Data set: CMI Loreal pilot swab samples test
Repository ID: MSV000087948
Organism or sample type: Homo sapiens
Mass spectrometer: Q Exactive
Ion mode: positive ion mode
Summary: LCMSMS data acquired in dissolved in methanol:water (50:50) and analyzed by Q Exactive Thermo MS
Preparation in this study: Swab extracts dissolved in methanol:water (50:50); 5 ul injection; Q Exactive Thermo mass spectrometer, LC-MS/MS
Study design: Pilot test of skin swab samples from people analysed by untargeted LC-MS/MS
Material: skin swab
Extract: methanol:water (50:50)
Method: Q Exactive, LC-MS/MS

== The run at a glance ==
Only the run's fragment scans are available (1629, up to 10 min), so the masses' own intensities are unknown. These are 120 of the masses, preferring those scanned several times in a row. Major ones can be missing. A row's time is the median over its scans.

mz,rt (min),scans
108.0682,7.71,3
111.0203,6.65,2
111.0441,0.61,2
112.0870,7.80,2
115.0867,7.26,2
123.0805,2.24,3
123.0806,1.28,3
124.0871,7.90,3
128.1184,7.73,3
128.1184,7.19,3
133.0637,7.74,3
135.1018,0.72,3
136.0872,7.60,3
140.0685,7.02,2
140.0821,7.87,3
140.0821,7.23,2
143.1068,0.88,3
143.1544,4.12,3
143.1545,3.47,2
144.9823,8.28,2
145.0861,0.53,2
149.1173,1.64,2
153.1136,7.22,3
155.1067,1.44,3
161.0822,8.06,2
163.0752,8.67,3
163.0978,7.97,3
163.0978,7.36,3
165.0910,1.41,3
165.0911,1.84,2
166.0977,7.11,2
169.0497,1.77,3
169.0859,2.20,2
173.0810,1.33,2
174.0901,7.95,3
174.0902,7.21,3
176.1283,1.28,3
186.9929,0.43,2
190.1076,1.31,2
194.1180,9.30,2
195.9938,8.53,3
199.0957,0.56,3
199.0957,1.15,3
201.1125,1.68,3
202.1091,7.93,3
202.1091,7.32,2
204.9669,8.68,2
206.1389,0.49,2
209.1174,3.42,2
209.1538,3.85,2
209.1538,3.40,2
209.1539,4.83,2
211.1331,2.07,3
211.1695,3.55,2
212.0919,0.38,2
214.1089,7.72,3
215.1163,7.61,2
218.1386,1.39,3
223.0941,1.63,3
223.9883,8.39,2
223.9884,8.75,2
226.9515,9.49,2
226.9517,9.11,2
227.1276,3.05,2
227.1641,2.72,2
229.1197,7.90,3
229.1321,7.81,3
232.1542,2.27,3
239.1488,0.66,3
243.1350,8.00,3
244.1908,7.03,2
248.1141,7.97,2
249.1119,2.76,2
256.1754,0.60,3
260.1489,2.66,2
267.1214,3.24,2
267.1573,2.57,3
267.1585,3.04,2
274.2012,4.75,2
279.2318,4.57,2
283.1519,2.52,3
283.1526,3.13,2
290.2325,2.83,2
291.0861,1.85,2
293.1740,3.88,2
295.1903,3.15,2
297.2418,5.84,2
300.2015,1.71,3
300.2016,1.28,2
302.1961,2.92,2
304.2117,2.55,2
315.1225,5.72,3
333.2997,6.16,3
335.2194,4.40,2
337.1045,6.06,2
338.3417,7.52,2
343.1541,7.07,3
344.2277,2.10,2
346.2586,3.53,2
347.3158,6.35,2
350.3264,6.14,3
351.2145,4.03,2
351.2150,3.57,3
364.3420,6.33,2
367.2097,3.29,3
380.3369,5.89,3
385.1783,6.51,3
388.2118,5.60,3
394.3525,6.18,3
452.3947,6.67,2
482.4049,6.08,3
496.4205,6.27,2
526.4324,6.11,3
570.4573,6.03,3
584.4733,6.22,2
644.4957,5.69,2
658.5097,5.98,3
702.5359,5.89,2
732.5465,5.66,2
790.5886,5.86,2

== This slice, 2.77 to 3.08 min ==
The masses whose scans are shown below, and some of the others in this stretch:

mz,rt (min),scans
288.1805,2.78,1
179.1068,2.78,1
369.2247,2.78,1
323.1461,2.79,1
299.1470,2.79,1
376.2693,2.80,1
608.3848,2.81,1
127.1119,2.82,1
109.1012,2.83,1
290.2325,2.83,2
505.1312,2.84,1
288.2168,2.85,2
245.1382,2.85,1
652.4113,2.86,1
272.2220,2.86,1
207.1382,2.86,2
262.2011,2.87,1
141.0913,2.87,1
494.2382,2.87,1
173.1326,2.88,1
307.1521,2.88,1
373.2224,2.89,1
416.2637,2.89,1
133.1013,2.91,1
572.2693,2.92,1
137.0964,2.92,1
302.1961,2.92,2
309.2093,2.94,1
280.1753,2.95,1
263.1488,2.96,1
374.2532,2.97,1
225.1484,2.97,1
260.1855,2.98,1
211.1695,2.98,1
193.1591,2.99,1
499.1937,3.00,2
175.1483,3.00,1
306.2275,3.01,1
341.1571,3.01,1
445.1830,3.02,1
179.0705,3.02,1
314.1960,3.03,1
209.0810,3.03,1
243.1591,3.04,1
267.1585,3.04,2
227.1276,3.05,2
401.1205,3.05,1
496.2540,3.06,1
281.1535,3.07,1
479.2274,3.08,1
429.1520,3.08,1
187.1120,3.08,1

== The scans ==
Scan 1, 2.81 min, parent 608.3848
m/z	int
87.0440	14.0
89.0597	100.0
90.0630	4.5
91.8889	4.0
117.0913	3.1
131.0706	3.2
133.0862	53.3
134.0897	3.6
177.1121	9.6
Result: [M+NH4]+ of C26H54O14. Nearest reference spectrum HO-PEG13-OH, C(COCCOCCOCCOCCOCCOCCOCCOCCO)OCCOCCOCCOCCO; the fit is partial, so an isomer is as likely.
Peak formulas, by exact mass: m/z 87.0440 C4H7O2+; m/z 89.0597 C4H9O2+; m/z 117.0913 C6H13O2+; m/z 133.0862 C6H13O3+; m/z 177.1121 C8H17O4+

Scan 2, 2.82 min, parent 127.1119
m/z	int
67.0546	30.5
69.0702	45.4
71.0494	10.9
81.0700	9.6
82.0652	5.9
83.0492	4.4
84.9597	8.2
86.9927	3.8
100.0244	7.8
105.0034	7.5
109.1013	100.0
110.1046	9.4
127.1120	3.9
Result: Ion formula C8H15O+; adduct and structure open. (p = 1.00).
Peak formulas, by exact mass: m/z 67.0546 C5H7+ (loss of C3H8O); m/z 69.0702 C5H9+ (loss of C3H6O); m/z 71.0494 C4H7O+ (loss of C4H8); m/z 81.0700 C6H9+ (loss of C2H6O); m/z 83.0492 C5H7O+ (loss of C3H8); m/z 109.1013 C8H13+ (loss of H2O); m/z 127.1120 precursor
Ranked candidates for C8H14O [M+H]+: 0.17 sulcatone, CC(=O)CCC=C(C)C; 0.05 5-Octen-2-one, CCC=CCCC(C)=O; 0.05 5-Methyl-5-hepten-2-one, CC=C(C)CCC(C)=O; 0.73 something else

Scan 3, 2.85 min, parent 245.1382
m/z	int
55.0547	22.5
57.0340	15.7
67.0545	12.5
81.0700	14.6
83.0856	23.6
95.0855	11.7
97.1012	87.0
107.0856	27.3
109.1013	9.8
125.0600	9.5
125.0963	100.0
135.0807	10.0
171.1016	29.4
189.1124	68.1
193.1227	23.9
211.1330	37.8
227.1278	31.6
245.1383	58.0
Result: Ion formula C12H21O5+; adduct and structure open. (p = 1.00).
Peak formulas, by exact mass: m/z 55.0547 C4H7+; m/z 57.0340 C3H5O+; m/z 67.0545 C5H7+; m/z 81.0700 C6H9+; m/z 83.0856 C6H11+; m/z 95.0855 C7H11+; m/z 97.1012 C7H13+; m/z 107.0856 C8H11+; m/z 109.1013 C8H13+; m/z 125.0600 C7H9O2+; m/z 125.0963 C8H13O+; m/z 135.0807 C9H11O+; m/z 171.1016 C9H15O3+ (loss of C3H6O2); m/z 189.1124 C9H17O4+ (loss of C3H4O); m/z 227.1278 C12H19O4+ (loss of H2O); m/z 245.1383 precursor

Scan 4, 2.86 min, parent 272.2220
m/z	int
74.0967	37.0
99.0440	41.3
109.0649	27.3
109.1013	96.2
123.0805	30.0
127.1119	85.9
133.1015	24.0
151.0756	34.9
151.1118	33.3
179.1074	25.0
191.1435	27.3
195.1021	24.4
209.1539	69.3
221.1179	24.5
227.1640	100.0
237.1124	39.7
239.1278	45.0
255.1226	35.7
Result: Ion formula C15H30NO3+; adduct and structure open. (p = 0.99).
Peak formulas, by exact mass: m/z 99.0440 C5H7O2+; m/z 109.0649 C7H9O+; m/z 109.1013 C8H13+; m/z 123.0805 C8H11O+; m/z 127.1119 C8H15O+; m/z 133.1015 C10H13+; m/z 191.1435 C13H19O+; m/z 209.1539 C13H21O2+; m/z 227.1640 C13H23O3+ (loss of C2H7N)

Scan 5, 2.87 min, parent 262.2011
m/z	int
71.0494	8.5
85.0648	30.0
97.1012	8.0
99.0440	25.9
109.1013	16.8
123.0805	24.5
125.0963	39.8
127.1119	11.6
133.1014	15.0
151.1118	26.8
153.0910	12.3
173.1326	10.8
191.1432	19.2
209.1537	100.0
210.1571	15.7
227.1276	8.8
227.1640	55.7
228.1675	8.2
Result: Likely formula C13H24O4 ([M+NH4]+, ion C13H28NO4+). (p = 0.94).
Peak formulas, by exact mass: m/z 71.0494 C4H7O+; m/z 85.0648 C5H9O+; m/z 97.1012 C7H13+; m/z 99.0440 C5H7O2+; m/z 109.1013 C8H13+; m/z 123.0805 C8H11O+; m/z 125.0963 C8H13O+; m/z 127.1119 C8H15O+; m/z 133.1014 C10H13+; m/z 151.1118 C10H15O+; m/z 173.1326 C13H17+; m/z 191.1432 C13H19O+; m/z 209.1537 C13H21O2+ (loss of 2 H2O + NH3); m/z 227.1640 C13H23O3+ (loss of H2O + NH3)

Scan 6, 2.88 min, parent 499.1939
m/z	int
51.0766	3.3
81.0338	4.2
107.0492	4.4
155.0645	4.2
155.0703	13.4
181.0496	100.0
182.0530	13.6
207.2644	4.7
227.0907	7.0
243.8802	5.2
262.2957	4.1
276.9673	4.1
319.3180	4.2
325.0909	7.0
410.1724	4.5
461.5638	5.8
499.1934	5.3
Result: Likely formula C25H32O9 ([M+Na]+, ion C25H32NaO9+). Another ion of the same compound would help confirm this. (p = 0.93).
Peak formulas, by exact mass: m/z 81.0338 C5H5O+; m/z 107.0492 C7H7O+; m/z 155.0703 C8H11O3+; m/z 181.0496 C9H9O4+; m/z 227.0907 C11H15O5+; m/z 499.1934 precursor

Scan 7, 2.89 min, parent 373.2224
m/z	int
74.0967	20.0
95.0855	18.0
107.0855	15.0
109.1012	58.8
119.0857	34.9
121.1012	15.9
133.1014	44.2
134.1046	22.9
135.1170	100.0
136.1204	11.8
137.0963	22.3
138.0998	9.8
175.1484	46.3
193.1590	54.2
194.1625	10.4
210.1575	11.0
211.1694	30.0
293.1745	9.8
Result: Likely formula C19H32O7 ([M+H]+, ion C19H33O7+). (p = 0.95). Class: Fatty Acyls.
Peak formulas, by exact mass: m/z 95.0855 C7H11+; m/z 107.0855 C8H11+; m/z 109.1012 C8H13+; m/z 119.0857 C9H11+; m/z 121.1012 C9H13+; m/z 133.1014 C10H13+; m/z 135.1170 C10H15+; m/z 137.0963 C9H13O+; m/z 175.1484 C13H19+; m/z 193.1590 C13H21O+; m/z 211.1694 C13H23O2+; m/z 293.1745 C17H25O4+
Ranked candidates for C19H32O7 [M+H]+: 0.12 CC1=CC(=O)CC(C)(C)C1CCC(C)OC1OC(CO)C(O)C(O)C1O; 0.88 something else

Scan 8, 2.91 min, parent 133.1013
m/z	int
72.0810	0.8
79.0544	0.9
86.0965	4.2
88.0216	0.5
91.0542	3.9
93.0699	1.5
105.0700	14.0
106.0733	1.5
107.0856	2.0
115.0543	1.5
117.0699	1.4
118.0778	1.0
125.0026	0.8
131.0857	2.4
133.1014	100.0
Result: Precursor ion composition C10H13+; no structure assigned.
Peak formulas, by exact mass: m/z 79.0544 C6H7+ (loss of C4H6); m/z 91.0542 C7H7+ (loss of C3H6); m/z 93.0699 C7H9+ (loss of C3H4); m/z 105.0700 C8H9+ (loss of C2H4); m/z 107.0856 C8H11+ (loss of C2H2); m/z 117.0699 C9H9+ (loss of CH4); m/z 133.1014 precursor

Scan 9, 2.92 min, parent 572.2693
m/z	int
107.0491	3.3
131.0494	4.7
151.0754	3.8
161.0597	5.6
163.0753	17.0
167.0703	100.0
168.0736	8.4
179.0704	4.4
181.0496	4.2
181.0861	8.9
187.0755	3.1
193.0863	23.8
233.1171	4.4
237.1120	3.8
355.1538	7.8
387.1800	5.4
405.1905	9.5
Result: [M+NH4]+ of C27H38O12; a weak lead is Ssioriside, COc1cc(CC(CO)C(COC2OCC(O)C(O)C2O)Cc2cc(OC)c(O)c(OC)c2)cc(OC)c1O or something close to it. (p = 0.69).
Peak formulas, by exact mass: m/z 131.0494 C9H7O+; m/z 161.0597 C10H9O2+; m/z 163.0753 C10H11O2+; m/z 167.0703 C9H11O3+; m/z 179.0704 C10H11O3+; m/z 181.0496 C9H9O4+; m/z 181.0861 C10H13O3+; m/z 193.0863 C11H13O3+; m/z 233.1171 C14H17O3+; m/z 405.1905 C22H29O7+

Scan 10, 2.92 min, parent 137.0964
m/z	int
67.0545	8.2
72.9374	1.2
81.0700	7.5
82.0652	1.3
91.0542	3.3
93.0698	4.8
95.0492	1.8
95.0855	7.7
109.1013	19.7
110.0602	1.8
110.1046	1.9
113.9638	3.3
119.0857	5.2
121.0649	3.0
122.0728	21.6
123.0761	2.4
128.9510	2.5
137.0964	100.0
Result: Ion formula C9H13O+; adduct and structure open. (p = 1.00).
Peak formulas, by exact mass: m/z 67.0545 C5H7+ (loss of C4H6O); m/z 81.0700 C6H9+ (loss of C3H4O); m/z 91.0542 C7H7+ (loss of C2H6O); m/z 93.0698 C7H9+ (loss of C2H4O); m/z 95.0492 C6H7O+ (loss of C3H6); m/z 95.0855 C7H11+ (loss of C2H2O); m/z 109.1013 C8H13+ (loss of CO); m/z 119.0857 C9H11+ (loss of H2O); m/z 121.0649 C8H9O+ (loss of CH4); m/z 122.0728 C8H10O+•; m/z 137.0964 precursor

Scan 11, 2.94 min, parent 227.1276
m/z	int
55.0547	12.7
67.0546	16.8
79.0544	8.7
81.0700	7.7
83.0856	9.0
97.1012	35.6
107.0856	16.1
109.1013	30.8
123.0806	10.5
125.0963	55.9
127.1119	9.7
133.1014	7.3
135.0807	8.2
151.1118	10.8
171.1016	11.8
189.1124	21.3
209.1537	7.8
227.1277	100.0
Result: Ion formula C12H19O4+; adduct and structure open. Possibly formed in the source. (p = 0.99).
Peak formulas, by exact mass: m/z 55.0547 C4H7+; m/z 67.0546 C5H7+; m/z 79.0544 C6H7+; m/z 81.0700 C6H9+; m/z 83.0856 C6H11+; m/z 97.1012 C7H13+; m/z 107.0856 C8H11+; m/z 109.1013 C8H13+; m/z 123.0806 C8H11O+; m/z 125.0963 C8H13O+; m/z 127.1119 C8H15O+; m/z 133.1014 C10H13+ (loss of C2H6O4); m/z 135.0807 C9H11O+ (loss of C3H8O3); m/z 151.1118 C10H15O+ (loss of C2H4O3); m/z 171.1016 C9H15O3+ (loss of C3H4O); m/z 189.1124 C9H17O4+ (loss of C3H2); m/z 227.1277 precursor

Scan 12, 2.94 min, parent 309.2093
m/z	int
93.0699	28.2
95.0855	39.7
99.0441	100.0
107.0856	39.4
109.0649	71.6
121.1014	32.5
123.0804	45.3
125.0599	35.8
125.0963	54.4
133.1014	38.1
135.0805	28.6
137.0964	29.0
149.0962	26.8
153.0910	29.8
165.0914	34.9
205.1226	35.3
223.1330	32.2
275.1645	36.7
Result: By mass alone: 133.1014 C10H13+, 121.1014 C9H13+, 109.0649 C7H9O+, 107.0856 C8H11+, 99.0441 C5H7O2+, 95.0855 C7H11+, 93.0699 C7H9+.

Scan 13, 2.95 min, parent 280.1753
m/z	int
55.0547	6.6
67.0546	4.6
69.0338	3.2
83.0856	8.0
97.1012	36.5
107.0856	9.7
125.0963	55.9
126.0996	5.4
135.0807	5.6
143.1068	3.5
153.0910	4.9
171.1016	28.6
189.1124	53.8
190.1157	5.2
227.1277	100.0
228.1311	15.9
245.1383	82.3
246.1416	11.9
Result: Likely formula C12H22O6 ([M+NH4]+, ion C12H26NO6+). (p = 1.00).
Peak formulas, by exact mass: m/z 55.0547 C4H7+; m/z 67.0546 C5H7+; m/z 83.0856 C6H11+; m/z 97.1012 C7H13+; m/z 107.0856 C8H11+; m/z 125.0963 C8H13O+; m/z 135.0807 C9H11O+; m/z 153.0910 C9H13O2+; m/z 171.1016 C9H15O3+; m/z 189.1124 C9H17O4+ (loss of C3H9NO2); m/z 227.1277 C12H19O4+ (loss of 2 H2O + NH3); m/z 245.1383 C12H21O5+ (loss of H2O + NH3)

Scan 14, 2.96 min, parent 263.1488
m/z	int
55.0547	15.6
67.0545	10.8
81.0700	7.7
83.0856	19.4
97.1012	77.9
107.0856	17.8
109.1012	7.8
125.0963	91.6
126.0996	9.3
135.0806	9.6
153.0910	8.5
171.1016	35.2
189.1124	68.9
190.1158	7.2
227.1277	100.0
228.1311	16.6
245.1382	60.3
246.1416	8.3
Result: Elutes with scan 13, and together they fit one molecule, C12H22O6, as [M+NH4]+ there and [M+H]+ here. [M+H]+ of C12H22O6. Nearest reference: MG 9:1;O2; the fit is partial. The places of the oxygens and of any double bond are not determined.
Peak formulas, by exact mass: m/z 55.0547 C4H7+; m/z 67.0545 C5H7+; m/z 81.0700 C6H9+; m/z 83.0856 C6H11+; m/z 97.1012 C7H13+; m/z 107.0856 C8H11+; m/z 109.1012 C8H13+; m/z 125.0963 C8H13O+; m/z 135.0806 C9H11O+; m/z 153.0910 C9H13O2+; m/z 171.1016 C9H15O3+ (loss of C3H8O3); m/z 189.1124 C9H17O4+ (loss of C3H6O2); m/z 227.1277 C12H19O4+ (loss of 2 H2O); m/z 245.1382 C12H21O5+ (loss of H2O)

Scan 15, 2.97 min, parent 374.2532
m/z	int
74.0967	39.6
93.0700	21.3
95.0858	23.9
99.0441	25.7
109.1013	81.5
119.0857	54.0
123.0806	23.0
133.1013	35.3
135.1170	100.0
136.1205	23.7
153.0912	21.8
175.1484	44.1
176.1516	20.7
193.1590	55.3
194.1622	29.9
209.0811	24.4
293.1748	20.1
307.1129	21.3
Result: Ion formula C19H36NO6+; adduct and structure open. (p = 0.99).
Peak formulas, by exact mass: m/z 93.0700 C7H9+; m/z 95.0858 C7H11+; m/z 99.0441 C5H7O2+; m/z 109.1013 C8H13+; m/z 119.0857 C9H11+; m/z 123.0806 C8H11O+; m/z 133.1013 C10H13+; m/z 135.1170 C10H15+; m/z 153.0912 C9H13O2+; m/z 175.1484 C13H19+; m/z 193.1590 C13H21O+; m/z 293.1748 C17H25O4+

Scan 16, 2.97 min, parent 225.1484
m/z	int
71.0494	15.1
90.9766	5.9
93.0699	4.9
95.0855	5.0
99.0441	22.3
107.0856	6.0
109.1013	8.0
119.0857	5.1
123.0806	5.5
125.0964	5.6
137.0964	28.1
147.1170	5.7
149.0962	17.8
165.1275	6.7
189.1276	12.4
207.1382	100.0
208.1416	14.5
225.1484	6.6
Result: Ion formula C13H21O3+; adduct and structure open. (p = 1.00).
Peak formulas, by exact mass: m/z 71.0494 C4H7O+; m/z 93.0699 C7H9+; m/z 95.0855 C7H11+; m/z 99.0441 C5H7O2+; m/z 107.0856 C8H11+; m/z 109.1013 C8H13+; m/z 119.0857 C9H11+; m/z 123.0806 C8H11O+; m/z 125.0964 C8H13O+; m/z 137.0964 C9H13O+ (loss of C4H8O2); m/z 147.1170 C11H15+ (loss of C2H6O3); m/z 149.0962 C10H13O+ (loss of C3H8O2); m/z 165.1275 C11H17O+ (loss of C2H4O2); m/z 189.1276 C13H17O+ (loss of 2 H2O); m/z 207.1382 C13H19O2+ (loss of H2O); m/z 225.1484 precursor

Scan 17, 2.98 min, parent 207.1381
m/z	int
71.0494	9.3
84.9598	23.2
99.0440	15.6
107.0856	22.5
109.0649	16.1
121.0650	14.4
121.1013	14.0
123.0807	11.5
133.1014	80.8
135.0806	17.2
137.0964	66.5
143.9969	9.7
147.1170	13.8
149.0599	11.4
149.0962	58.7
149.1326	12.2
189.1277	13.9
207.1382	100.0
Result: Ion formula C13H19O2+; adduct and structure open. (p = 0.99).
Peak formulas, by exact mass: m/z 71.0494 C4H7O+; m/z 99.0440 C5H7O2+; m/z 107.0856 C8H11+; m/z 109.0649 C7H9O+ (loss of C6H10O); m/z 121.0650 C8H9O+ (loss of C5H10O); m/z 121.1013 C9H13+ (loss of C4H6O2); m/z 123.0807 C8H11O+ (loss of C5H8O); m/z 133.1014 C10H13+ (loss of C3H6O2); m/z 135.0806 C9H11O+ (loss of C4H8O); m/z 137.0964 C9H13O+ (loss of C4H6O); m/z 147.1170 C11H15+ (loss of C2H4O2); m/z 149.0599 C9H9O2+ (loss of C4H10); m/z 149.0962 C10H13O+ (loss of C3H6O); m/z 149.1326 C11H17+ (loss of C2H2O2); m/z 189.1277 C13H17O+ (loss of H2O); m/z 207.1382 precursor

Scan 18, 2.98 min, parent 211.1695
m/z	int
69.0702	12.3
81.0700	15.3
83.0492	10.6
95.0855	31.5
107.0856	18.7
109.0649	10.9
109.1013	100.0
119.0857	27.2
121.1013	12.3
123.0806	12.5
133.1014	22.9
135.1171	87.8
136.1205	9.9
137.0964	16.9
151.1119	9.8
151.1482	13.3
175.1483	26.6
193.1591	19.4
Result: Ion formula C13H23O2+; adduct and structure open. (p = 1.00).
Peak formulas, by exact mass: m/z 69.0702 C5H9+; m/z 81.0700 C6H9+; m/z 83.0492 C5H7O+; m/z 95.0855 C7H11+; m/z 107.0856 C8H11+; m/z 109.0649 C7H9O+; m/z 109.1013 C8H13+; m/z 121.1013 C9H13+ (loss of C4H10O2); m/z 123.0806 C8H11O+ (loss of C5H12O); m/z 133.1014 C10H13+; m/z 135.1171 C10H15+ (loss of C3H8O2); m/z 137.0964 C9H13O+ (loss of C4H10O); m/z 151.1119 C10H15O+ (loss of C3H8O); m/z 151.1482 C11H19+ (loss of C2H4O2); m/z 175.1483 C13H19+ (loss of 2 H2O); m/z 193.1591 C13H21O+ (loss of H2O)

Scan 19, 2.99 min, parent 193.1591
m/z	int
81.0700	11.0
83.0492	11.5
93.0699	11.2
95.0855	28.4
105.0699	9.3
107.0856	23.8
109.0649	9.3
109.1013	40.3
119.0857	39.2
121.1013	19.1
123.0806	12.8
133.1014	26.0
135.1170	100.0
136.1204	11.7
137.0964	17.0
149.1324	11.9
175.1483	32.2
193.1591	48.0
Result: Ion formula C13H21O+; adduct and structure open. (p = 1.00).
Peak formulas, by exact mass: m/z 81.0700 C6H9+; m/z 83.0492 C5H7O+; m/z 93.0699 C7H9+; m/z 95.0855 C7H11+ (loss of C6H10O); m/z 105.0699 C8H9+ (loss of C5H12O); m/z 107.0856 C8H11+ (loss of C5H10O); m/z 109.0649 C7H9O+ (loss of C6H12); m/z 109.1013 C8H13+ (loss of C5H8O); m/z 119.0857 C9H11+ (loss of C4H10O); m/z 121.1013 C9H13+ (loss of C4H8O); m/z 123.0806 C8H11O+ (loss of C5H10); m/z 133.1014 C10H13+ (loss of C3H8O); m/z 135.1170 C10H15+ (loss of C3H6O); m/z 137.0964 C9H13O+ (loss of C4H8); m/z 149.1324 C11H17+ (loss of C2H4O); m/z 175.1483 C13H19+ (loss of H2O); m/z 193.1591 precursor

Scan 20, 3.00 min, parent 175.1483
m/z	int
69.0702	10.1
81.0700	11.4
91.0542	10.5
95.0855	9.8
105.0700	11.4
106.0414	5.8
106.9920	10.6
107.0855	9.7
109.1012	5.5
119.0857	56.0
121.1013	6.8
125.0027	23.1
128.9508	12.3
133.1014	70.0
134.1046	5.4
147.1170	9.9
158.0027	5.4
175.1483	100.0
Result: Ion formula C13H19+; adduct and structure open. (p = 1.00).
Peak formulas, by exact mass: m/z 69.0702 C5H9+; m/z 81.0700 C6H9+ (loss of C7H10); m/z 91.0542 C7H7+ (loss of C6H12); m/z 95.0855 C7H11+ (loss of C6H8); m/z 105.0700 C8H9+ (loss of C5H10); m/z 107.0855 C8H11+ (loss of C5H8); m/z 109.1012 C8H13+ (loss of C5H6); m/z 119.0857 C9H11+ (loss of C4H8); m/z 121.1013 C9H13+ (loss of C4H6); m/z 133.1014 C10H13+ (loss of C3H6); m/z 147.1170 C11H15+ (loss of C2H4); m/z 175.1483 precursor

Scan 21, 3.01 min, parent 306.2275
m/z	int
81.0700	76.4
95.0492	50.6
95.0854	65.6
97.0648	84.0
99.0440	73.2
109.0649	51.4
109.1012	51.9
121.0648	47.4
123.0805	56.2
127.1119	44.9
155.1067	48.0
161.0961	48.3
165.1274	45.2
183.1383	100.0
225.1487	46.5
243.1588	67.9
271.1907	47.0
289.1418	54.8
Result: Ion formula probably C15H32NO5+. Another ion of the same compound would help confirm this. (p = 0.74).
Peak formulas, by exact mass: m/z 81.0700 C6H9+; m/z 95.0492 C6H7O+; m/z 95.0854 C7H11+; m/z 97.0648 C6H9O+; m/z 99.0440 C5H7O2+; m/z 109.0649 C7H9O+; m/z 109.1012 C8H13+; m/z 121.0648 C8H9O+; m/z 123.0805 C8H11O+; m/z 127.1119 C8H15O+; m/z 155.1067 C9H15O2+; m/z 161.0961 C11H13O+; m/z 165.1274 C11H17O+; m/z 225.1487 C13H21O3+; m/z 243.1588 C13H23O4+; m/z 271.1907 C15H27O4+ (loss of H2O + NH3)

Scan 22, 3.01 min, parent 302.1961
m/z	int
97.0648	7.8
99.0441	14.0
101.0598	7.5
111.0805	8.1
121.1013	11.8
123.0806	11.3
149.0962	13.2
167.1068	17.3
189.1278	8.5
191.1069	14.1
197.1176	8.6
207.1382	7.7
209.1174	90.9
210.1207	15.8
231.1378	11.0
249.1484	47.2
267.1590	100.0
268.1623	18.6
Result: Likely formula C15H24O5 ([M+NH4]+, ion C15H28NO5+). (p = 0.98).
Peak formulas, by exact mass: m/z 97.0648 C6H9O+; m/z 99.0441 C5H7O2+; m/z 101.0598 C5H9O2+; m/z 111.0805 C7H11O+; m/z 121.1013 C9H13+; m/z 123.0806 C8H11O+; m/z 149.0962 C10H13O+; m/z 167.1068 C10H15O2+; m/z 189.1278 C13H17O+; m/z 191.1069 C12H15O2+; m/z 197.1176 C11H17O3+; m/z 207.1382 C13H19O2+; m/z 209.1174 C12H17O3+; m/z 231.1378 C15H19O2+; m/z 249.1484 C15H21O3+ (loss of 2 H2O + NH3); m/z 267.1590 C15H23O4+ (loss of H2O + NH3)

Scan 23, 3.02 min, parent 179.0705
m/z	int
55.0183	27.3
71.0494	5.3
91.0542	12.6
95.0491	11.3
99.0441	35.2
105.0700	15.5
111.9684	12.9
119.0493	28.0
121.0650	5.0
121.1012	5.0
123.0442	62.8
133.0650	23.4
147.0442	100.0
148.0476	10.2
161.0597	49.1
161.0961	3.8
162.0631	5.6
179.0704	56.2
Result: Likely formula C10H10O3 ([M+H]+, ion C10H11O3+). (p = 0.74).
Peak formulas, by exact mass: m/z 55.0183 C3H3O+; m/z 71.0494 C4H7O+; m/z 91.0542 C7H7+ (loss of C3H4O3); m/z 95.0491 C6H7O+ (loss of C4H4O2); m/z 99.0441 C5H7O2+ (loss of C5H4O); m/z 105.0700 C8H9+ (loss of C2H2O3); m/z 119.0493 C8H7O+ (loss of C2H4O2); m/z 121.0650 C8H9O+ (loss of C2H2O2); m/z 123.0442 C7H7O2+ (loss of C3H4O); m/z 133.0650 C9H9O+ (loss of CH2O2); m/z 147.0442 C9H7O2+ (loss of CH4O); m/z 161.0597 C10H9O2+ (loss of H2O); m/z 179.0704 precursor
Ranked candidates for C10H10O3 [M+H]+: 0.12 Coniferyl aldehyde, COc1cc(C=CC=O)ccc1O; 0.08 Methyl 4-hydroxycinnamate, COC(=O)C=Cc1ccc(O)cc1; 0.04 3-(3-hydroxy-4-methoxyphenyl)prop-2-enal, COc1ccc(C=CC=O)cc1O; 0.76 something else

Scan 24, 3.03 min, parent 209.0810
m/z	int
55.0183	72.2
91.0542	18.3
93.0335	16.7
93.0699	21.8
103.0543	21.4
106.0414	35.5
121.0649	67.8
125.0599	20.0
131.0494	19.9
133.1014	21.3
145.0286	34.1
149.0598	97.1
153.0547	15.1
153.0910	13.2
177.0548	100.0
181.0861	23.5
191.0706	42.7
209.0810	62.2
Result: Formula C11H12O4, ion [M+H]+. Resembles Sinapaldehyde (COc1cc(C=CC=O)cc(OC)c1O) but not peak for peak; possibly an isomer. Belongs to Benzenoids > Phenols.
Peak formulas, by exact mass: m/z 55.0183 C3H3O+; m/z 91.0542 C7H7+; m/z 93.0699 C7H9+; m/z 103.0543 C8H7+; m/z 121.0649 C8H9O+ (loss of C3H4O3); m/z 131.0494 C9H7O+ (loss of C2H6O3); m/z 145.0286 C9H5O2+; m/z 149.0598 C9H9O2+ (loss of C2H4O2); m/z 153.0547 C8H9O3+ (loss of C3H4O); m/z 177.0548 C10H9O3+ (loss of CH4O); m/z 191.0706 C11H11O3+ (loss of H2O); m/z 209.0810 precursor

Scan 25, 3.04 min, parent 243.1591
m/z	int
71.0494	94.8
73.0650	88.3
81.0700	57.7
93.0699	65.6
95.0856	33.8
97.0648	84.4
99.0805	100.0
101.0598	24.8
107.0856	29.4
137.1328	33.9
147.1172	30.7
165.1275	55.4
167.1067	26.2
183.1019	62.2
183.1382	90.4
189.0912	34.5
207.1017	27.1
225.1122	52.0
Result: Likely formula C13H22O4 ([M+H]+, ion C13H23O4+). (p = 0.89).
Peak formulas, by exact mass: m/z 71.0494 C4H7O+; m/z 73.0650 C4H9O+; m/z 81.0700 C6H9+; m/z 93.0699 C7H9+; m/z 95.0856 C7H11+; m/z 97.0648 C6H9O+; m/z 99.0805 C6H11O+; m/z 101.0598 C5H9O2+; m/z 107.0856 C8H11+; m/z 137.1328 C10H17+; m/z 147.1172 C11H15+; m/z 165.1275 C11H17O+ (loss of C2H6O3); m/z 167.1067 C10H15O2+ (loss of C3H8O2); m/z 183.1019 C10H15O3+ (loss of C3H8O); m/z 183.1382 C11H19O2+ (loss of C2H4O2)

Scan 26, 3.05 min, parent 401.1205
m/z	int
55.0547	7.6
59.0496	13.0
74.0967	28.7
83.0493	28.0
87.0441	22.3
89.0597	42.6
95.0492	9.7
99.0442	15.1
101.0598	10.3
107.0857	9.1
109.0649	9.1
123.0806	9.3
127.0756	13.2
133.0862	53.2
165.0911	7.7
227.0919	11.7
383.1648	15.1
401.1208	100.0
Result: By mass alone: 133.0862 C6H13O3+, 127.0756 C7H11O2+, 123.0806 C8H11O+, 109.0649 C7H9O+, 107.0857 C8H11+, 101.0598 C5H9O2+, 99.0442 C5H7O2+, 95.0492 C6H7O+, 89.0597 C4H9O2+, 87.0441 C4H7O2+, 83.0493 C5H7O+, 74.0967 C4H12N+, 59.0496 C3H7O+, 55.0547 C4H7+. Candidate ion formulas, none certain: C16H21N2O10+ 0.11.

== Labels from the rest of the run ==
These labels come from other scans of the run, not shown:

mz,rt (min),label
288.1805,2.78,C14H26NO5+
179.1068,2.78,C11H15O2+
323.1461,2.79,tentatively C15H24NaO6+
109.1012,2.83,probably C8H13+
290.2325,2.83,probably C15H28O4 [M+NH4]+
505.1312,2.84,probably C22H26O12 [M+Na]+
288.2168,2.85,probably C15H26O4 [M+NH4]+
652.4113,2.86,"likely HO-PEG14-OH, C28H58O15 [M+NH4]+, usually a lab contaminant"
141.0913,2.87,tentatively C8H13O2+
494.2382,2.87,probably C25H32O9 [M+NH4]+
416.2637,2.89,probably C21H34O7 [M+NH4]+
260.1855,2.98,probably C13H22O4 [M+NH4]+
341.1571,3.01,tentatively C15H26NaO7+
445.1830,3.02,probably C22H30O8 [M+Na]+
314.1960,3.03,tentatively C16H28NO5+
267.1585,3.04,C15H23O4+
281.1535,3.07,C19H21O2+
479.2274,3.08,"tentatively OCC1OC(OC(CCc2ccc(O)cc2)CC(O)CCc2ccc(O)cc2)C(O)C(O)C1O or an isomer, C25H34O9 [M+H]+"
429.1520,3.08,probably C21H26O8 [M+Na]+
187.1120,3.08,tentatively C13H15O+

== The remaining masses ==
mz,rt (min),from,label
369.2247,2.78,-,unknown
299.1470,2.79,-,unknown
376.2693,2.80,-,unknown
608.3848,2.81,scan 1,"tentatively HO-PEG13-OH or an isomer, C26H54O14 [M+NH4]+, usually a lab contaminant"
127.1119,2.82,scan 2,C8H15O+
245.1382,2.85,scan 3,C12H21O5+
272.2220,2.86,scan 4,C15H30NO3+
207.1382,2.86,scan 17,C13H19O2+
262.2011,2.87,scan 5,probably C13H24O4 [M+NH4]+
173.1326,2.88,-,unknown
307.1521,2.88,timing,probably [M+Na]+ of the molecule that gives 302.1961 (C15H24O5)
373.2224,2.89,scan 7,probably C19H32O7 [M+H]+
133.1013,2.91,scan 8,C10H13+
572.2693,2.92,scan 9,"tentatively Ssioriside or an isomer, C27H38O12 [M+NH4]+"
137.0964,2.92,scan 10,C9H13O+
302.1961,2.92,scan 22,probably C15H24O5 [M+NH4]+
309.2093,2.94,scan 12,unknown
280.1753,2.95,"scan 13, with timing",probably [M+NH4]+ of the molecule that gives 263.1488 (tentatively MG 9:1;O2 or an isomer)
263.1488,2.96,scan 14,"tentatively MG 9:1;O2 or an isomer, C12H22O6 [M+H]+"
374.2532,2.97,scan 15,C19H36NO6+
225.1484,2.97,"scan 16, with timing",probably [M+H-H2O]+ of the molecule that gives 260.1855 (C13H22O4)
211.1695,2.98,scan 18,C13H23O2+
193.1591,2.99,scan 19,C13H21O+
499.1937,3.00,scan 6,probably C25H32O9 [M+Na]+
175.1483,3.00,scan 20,C13H19+
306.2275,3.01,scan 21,tentatively C15H32NO5+
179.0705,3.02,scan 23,probably C10H10O3 [M+H]+
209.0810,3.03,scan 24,"tentatively Sinapaldehyde or an isomer, C11H12O4 [M+H]+"
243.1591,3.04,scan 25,probably C13H22O4 [M+H]+
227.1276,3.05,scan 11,C12H19O4+
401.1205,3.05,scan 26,unknown
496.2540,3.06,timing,probably [M+NH4]+ of the molecule that gives 479.2274 (C25H34O9)

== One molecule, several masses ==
- At 2.92 min, 2 masses probably come from one molecule, C15H24O5: 302.1961 [M+NH4]+ and 307.1521 [M+Na]+.
- At 2.96 min, 2 masses probably come from one molecule, tentatively MG 9:1;O2 or an isomer (C12H22O6): 263.1488 [M+H]+ and 280.1753 [M+NH4]+.
- At 2.98 min, 2 masses probably come from one molecule, C13H22O4: 260.1855 [M+NH4]+ and 225.1484 [M+H-H2O]+.
- At 3.08 min, 2 masses probably come from one molecule, tentatively OCC1OC(OC(CCc2ccc(O)cc2)CC(O)CCc2ccc(O)cc2)C(O)C(O)C1O or an isomer (C25H34O9): 479.2274 [M+H]+ and 496.2540 [M+NH4]+.